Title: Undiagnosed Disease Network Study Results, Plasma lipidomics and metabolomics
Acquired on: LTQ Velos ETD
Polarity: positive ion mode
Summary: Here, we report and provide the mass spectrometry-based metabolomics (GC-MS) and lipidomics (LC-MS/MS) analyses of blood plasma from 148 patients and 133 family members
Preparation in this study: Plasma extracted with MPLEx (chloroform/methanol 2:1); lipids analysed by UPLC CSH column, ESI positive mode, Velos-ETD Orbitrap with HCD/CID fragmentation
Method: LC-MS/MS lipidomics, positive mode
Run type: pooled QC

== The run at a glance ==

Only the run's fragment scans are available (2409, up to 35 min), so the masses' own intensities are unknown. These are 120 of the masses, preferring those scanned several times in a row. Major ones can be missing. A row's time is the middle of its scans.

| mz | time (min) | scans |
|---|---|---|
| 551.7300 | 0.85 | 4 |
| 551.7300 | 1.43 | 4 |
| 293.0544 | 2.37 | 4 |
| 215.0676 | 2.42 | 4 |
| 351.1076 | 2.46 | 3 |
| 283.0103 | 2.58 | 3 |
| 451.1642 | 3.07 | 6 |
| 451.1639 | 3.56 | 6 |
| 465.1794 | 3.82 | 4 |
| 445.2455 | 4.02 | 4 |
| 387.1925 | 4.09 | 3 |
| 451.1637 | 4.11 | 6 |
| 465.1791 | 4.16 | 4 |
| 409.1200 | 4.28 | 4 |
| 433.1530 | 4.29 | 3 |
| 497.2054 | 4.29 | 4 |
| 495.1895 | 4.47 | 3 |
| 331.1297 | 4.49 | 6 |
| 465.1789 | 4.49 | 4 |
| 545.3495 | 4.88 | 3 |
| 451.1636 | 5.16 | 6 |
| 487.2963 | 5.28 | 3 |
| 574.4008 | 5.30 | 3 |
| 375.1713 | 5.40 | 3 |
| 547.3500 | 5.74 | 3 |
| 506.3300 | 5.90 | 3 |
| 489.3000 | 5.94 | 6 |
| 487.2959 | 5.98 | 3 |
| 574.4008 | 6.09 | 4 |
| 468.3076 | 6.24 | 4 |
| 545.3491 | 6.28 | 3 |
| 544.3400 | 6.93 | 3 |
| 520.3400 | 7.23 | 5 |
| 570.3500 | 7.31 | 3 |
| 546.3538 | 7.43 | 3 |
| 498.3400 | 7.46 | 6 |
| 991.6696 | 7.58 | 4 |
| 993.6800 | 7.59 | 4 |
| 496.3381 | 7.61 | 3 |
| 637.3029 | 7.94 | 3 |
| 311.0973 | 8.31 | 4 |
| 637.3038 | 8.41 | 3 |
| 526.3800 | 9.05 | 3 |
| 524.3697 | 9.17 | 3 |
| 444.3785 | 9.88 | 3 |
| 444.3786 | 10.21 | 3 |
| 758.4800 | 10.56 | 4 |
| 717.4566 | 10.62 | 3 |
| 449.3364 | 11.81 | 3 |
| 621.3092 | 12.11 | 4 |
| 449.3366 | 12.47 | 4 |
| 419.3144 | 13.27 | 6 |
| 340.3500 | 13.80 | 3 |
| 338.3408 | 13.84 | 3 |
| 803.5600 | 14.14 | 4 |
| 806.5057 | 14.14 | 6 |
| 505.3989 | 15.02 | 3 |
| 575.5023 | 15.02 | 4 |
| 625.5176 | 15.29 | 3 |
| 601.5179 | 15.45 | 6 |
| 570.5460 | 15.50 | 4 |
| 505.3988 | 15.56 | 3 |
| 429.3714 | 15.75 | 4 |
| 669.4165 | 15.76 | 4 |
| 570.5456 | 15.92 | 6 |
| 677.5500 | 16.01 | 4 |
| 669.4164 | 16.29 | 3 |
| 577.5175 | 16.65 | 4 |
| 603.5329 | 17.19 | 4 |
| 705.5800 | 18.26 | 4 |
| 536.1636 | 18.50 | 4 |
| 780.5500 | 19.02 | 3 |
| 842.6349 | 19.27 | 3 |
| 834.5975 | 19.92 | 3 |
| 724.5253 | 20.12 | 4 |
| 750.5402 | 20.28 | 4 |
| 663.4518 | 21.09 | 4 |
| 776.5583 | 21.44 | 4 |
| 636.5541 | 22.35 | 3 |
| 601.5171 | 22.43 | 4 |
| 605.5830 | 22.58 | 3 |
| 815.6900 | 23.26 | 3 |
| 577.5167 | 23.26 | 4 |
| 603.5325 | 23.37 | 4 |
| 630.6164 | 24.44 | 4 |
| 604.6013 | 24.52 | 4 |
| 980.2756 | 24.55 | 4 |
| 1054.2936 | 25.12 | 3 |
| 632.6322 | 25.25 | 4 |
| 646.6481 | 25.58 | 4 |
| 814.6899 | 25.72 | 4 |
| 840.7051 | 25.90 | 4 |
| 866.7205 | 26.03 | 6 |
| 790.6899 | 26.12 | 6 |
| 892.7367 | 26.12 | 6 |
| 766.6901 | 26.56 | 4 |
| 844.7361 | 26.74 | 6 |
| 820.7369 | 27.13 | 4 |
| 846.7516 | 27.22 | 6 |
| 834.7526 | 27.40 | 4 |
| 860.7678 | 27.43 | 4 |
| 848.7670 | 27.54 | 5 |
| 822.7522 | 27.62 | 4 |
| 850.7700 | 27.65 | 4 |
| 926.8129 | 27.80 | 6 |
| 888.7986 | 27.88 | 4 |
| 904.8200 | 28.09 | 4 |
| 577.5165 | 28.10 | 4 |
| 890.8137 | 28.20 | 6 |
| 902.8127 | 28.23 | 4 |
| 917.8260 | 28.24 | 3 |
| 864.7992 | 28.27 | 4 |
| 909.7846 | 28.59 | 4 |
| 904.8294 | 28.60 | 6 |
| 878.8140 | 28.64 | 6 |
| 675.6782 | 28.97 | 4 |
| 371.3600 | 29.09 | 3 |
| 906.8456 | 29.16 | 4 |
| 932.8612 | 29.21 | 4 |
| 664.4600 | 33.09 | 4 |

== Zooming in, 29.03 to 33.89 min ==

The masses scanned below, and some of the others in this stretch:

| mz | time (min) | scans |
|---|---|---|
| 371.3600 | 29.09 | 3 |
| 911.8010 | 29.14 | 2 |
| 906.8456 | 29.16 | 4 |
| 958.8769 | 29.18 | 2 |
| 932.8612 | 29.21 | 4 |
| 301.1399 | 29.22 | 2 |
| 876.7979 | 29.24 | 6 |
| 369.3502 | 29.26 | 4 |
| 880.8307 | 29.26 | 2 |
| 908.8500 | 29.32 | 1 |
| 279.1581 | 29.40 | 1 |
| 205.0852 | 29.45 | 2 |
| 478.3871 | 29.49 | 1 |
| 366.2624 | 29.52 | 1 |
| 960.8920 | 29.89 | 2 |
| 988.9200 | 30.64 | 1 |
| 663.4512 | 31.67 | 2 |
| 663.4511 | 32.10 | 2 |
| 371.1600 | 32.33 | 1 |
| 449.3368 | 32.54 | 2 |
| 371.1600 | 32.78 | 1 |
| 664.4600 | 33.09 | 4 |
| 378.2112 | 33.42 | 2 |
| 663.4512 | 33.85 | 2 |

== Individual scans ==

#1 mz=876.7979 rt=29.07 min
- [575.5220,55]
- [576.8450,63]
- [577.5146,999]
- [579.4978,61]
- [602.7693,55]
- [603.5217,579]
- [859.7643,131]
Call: Composition C55H106NO6+; not identified further.

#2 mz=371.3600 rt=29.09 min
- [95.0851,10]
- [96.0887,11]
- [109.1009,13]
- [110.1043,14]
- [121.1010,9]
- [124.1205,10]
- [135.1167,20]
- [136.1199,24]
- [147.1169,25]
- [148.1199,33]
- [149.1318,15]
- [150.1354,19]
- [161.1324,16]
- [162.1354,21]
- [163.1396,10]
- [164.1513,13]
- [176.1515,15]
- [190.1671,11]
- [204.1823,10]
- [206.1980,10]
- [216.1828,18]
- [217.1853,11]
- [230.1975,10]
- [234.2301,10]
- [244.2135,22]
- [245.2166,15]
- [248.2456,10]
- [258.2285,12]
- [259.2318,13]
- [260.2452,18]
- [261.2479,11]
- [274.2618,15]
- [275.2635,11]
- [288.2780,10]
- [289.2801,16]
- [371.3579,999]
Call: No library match. Formula: undetermined. By mass alone: 161.1324 C12H17+, 149.1318 C11H17+, 147.1169 C11H15+, 135.1167 C10H15+, 121.1010 C9H13+, 109.1009 C8H13+, 95.0851 C7H11+.

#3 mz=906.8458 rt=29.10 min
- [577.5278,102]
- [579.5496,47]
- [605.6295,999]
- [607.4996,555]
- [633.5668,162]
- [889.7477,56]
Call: Ion formula probably C57H112NO6+. This scan alone may not settle the call.

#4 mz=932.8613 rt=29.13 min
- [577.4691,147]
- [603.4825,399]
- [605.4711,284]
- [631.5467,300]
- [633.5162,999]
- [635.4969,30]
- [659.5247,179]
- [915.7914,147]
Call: Composition C59H114NO6+; not identified further. Some main peaks are unassigned, so the spectrum may be mixed.

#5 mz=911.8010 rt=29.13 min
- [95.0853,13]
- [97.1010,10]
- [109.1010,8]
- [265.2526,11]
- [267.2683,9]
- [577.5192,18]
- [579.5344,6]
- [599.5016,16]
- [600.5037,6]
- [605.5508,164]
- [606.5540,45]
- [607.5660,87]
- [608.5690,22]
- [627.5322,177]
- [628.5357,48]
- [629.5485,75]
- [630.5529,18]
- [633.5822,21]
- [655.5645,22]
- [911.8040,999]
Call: Ion C57H108NaO6+, likely [M+Na]+ of C57H108O6; structure open. Estimated probability 0.87. Likely class: Glycerolipids.
Annotated peaks: 911.8040 = C57H108NaO6+ (precursor); 655.5645 = C41H76NaO4+; 633.5822 = C41H77O4+; 627.5322 = C39H72NaO4+; 607.5660 = C39H75O4+; 605.5508 = C39H73O4+; 599.5016 = C37H68NaO4+; 577.5192 = C37H69O4+; 267.2683 = C18H35O+; 265.2526 = C18H33O+; 109.1010 = C8H13+; 97.1010 = C7H13+; 95.0853 = C7H11+

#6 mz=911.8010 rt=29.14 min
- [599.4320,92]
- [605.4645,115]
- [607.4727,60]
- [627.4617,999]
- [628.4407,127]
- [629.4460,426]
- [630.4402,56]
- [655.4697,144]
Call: Composition C57H108NaO6+; not identified further. This scan alone may not settle the call. Some main peaks are unassigned, so the spectrum may be mixed.

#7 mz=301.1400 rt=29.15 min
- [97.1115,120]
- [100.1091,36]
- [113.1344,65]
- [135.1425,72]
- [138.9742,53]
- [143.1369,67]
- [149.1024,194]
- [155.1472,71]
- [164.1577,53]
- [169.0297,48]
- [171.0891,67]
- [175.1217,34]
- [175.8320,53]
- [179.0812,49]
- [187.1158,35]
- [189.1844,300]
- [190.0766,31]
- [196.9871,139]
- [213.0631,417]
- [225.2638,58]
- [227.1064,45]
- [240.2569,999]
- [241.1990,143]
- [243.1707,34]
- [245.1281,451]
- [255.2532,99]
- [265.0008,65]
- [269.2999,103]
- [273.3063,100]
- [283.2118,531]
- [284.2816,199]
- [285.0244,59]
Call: Ion formula probably C16H22NaO4+. This scan alone may not settle the call.

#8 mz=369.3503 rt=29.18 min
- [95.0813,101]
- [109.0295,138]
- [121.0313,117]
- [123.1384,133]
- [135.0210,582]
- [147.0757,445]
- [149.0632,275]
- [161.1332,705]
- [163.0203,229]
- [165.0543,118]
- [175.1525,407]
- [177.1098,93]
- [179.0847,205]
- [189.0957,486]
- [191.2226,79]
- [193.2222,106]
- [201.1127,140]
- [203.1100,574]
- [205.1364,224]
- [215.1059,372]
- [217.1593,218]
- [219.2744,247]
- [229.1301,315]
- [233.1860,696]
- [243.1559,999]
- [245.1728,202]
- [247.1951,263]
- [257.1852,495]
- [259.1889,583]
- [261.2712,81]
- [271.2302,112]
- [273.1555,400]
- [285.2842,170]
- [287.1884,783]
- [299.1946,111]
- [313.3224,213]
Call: Ion formula probably C27H45+. This scan alone may not settle the call. Some main peaks are unassigned, so the spectrum may be mixed.

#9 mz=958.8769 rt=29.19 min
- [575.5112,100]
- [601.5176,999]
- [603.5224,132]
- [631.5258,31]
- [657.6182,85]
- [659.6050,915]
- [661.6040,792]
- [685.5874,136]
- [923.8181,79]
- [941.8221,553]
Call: Ion formula probably C61H116NO6+. This scan alone may not settle the call. Estimated probability 0.90.
Annotated peaks: 657.6182 = C44H81O3+; 601.5176 = C39H69O4+

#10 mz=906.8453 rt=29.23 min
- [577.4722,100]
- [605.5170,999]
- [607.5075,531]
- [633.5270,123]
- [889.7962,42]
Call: Appears at about the same time as scan 5, and the two masses fit one molecule, C57H108O6, as [M+Na]+ there and [M+NH4]+ here. So this ion is probably C57H112NO6+.

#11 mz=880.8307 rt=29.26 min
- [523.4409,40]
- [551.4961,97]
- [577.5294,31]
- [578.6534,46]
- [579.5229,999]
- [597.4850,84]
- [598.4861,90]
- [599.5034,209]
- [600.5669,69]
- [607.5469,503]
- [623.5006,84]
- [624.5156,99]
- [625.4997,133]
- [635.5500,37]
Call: Composition C55H110NO6+; not identified further. Estimated probability 0.97. Likely class: Glycerolipids.

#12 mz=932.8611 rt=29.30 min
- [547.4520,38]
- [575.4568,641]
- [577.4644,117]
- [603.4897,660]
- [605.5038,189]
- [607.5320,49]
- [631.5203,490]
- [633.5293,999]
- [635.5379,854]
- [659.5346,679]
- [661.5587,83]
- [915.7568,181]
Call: Ion formula probably C59H114NO6+. Some main peaks are unassigned, so the spectrum may be mixed.

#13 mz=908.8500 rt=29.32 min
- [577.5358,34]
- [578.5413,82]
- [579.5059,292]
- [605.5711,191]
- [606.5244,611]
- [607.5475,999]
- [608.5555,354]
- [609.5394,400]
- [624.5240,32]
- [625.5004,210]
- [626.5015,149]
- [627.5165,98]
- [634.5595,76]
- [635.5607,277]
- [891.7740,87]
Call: Ion formula probably C57H112NO6+. The selected precursor is its M+2 isotope peak.

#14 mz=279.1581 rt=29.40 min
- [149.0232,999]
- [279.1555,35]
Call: Ion C16H23O4+, likely [M+H]+ of C16H22O4; structure open. Estimated probability 0.77.
Annotated peaks: 279.1555 = C16H23O4+ (precursor); 149.0232 = C8H5O3+
Chance of each structure for C16H22O4 [M+H]+: Dibutyl phthalate, CCCCOC(=O)c1ccccc1C(=O)OCCCC 0.27; Octyl hydrogen phthalate, CCCCCCCCOC(=O)c1ccccc1C(=O)O 0.07; Diisobutyl phthalate, CC(C)COC(=O)c1ccccc1C(=O)OCC(C)C 0.07; none of these 0.59

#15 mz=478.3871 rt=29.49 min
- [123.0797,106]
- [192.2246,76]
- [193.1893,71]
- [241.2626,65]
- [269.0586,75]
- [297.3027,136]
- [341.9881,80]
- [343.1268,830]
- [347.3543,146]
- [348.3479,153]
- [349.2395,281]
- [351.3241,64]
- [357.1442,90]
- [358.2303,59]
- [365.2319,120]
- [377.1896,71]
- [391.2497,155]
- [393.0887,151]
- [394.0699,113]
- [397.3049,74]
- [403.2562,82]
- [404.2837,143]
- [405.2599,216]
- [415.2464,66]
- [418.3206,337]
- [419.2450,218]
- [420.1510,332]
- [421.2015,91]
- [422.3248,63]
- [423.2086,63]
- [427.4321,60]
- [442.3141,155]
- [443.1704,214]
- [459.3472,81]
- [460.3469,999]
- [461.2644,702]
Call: Ion formula probably C29H52NO4+. This scan alone may not settle the call. Some main peaks are unassigned, so the spectrum may be mixed.

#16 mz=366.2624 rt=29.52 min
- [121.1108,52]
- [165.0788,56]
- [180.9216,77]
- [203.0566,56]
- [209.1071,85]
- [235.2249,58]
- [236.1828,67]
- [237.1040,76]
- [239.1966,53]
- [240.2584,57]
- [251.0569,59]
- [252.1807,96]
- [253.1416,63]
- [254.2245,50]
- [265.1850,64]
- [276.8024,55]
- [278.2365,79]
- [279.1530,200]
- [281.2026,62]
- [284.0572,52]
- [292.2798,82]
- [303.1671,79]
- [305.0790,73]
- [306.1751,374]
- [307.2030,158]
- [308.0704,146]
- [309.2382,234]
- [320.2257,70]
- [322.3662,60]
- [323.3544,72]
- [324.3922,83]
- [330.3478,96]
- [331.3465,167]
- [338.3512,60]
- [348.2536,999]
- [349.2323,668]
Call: Composition C21H36NO4+; not identified further.

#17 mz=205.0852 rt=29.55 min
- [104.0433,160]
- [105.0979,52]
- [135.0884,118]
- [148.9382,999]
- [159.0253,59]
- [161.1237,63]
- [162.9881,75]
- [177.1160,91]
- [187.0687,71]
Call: Ion formula probably C12H13O3+. This scan alone may not settle the call. Some main peaks are unassigned, so the spectrum may be mixed.

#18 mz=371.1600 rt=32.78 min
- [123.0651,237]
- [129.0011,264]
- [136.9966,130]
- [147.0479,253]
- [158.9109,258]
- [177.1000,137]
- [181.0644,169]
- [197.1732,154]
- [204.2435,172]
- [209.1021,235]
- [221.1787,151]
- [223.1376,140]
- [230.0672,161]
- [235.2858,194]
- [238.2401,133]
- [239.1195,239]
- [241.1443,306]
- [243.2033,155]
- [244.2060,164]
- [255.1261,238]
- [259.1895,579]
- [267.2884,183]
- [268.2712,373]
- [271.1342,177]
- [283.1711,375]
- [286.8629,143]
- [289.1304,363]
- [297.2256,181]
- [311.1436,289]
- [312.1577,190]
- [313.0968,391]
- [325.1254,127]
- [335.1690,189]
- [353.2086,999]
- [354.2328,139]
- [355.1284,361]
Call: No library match. Formula: undetermined. Mass differences fit C5H8O4 to 239.1195. By mass alone: 123.0651 C4H11O4+.

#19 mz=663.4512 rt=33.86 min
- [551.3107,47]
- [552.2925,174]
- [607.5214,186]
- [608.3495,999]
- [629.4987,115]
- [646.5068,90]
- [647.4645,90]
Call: Composition C42H64O4P+; not identified further. This scan alone may not settle the call. Some main peaks are unassigned, so the spectrum may be mixed.

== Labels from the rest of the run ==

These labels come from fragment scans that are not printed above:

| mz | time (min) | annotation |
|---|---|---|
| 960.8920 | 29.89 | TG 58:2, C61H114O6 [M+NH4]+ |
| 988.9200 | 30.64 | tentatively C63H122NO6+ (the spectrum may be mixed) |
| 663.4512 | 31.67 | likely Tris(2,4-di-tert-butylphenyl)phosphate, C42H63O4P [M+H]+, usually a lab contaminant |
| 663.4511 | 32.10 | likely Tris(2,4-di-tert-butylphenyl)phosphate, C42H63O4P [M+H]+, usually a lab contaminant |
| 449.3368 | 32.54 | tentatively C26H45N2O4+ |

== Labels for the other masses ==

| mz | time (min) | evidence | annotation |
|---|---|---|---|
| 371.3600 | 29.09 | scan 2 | not assigned |
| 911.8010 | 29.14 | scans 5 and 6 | probably C57H108O6 [M+Na]+ |
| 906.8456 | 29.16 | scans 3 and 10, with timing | probably [M+NH4]+ of the molecule that gives 911.8010 (C57H108O6) |
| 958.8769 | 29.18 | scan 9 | tentatively C61H116NO6+ |
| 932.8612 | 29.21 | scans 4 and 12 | probably C59H114NO6+ (the spectrum may be mixed) |
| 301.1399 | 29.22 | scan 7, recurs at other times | tentatively C16H22NaO4+ (perhaps background, or a peak's tail) |
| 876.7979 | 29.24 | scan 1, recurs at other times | probably C55H106NO6+ (perhaps background, or a peak's tail) |
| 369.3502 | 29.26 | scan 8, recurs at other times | tentatively C27H45+ (the spectrum may be mixed) (perhaps background, or a peak's tail) |
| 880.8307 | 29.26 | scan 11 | C55H110NO6+ |
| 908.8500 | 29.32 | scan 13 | perhaps an isotope peak of C57H112NO6+ |
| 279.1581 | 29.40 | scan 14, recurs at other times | probably C16H22O4 [M+H]+ (perhaps background, or a peak's tail) |
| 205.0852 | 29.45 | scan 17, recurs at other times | tentatively C12H13O3+ (the spectrum may be mixed) (perhaps background, or a peak's tail) |
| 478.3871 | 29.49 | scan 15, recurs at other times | tentatively C29H52NO4+ (the spectrum may be mixed) (perhaps background, or a peak's tail) |
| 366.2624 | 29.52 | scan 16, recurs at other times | probably C21H36NO4+ (perhaps background, or a peak's tail) |
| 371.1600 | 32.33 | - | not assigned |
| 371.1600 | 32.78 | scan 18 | not assigned |
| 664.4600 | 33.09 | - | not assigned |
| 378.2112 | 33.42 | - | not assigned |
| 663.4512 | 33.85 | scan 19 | probably C42H64O4P+ (the spectrum may be mixed) |

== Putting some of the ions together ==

- At 29.14 min, 2 masses probably come from one molecule, C57H108O6: 911.8010 [M+Na]+ and 906.8456 [M+NH4]+.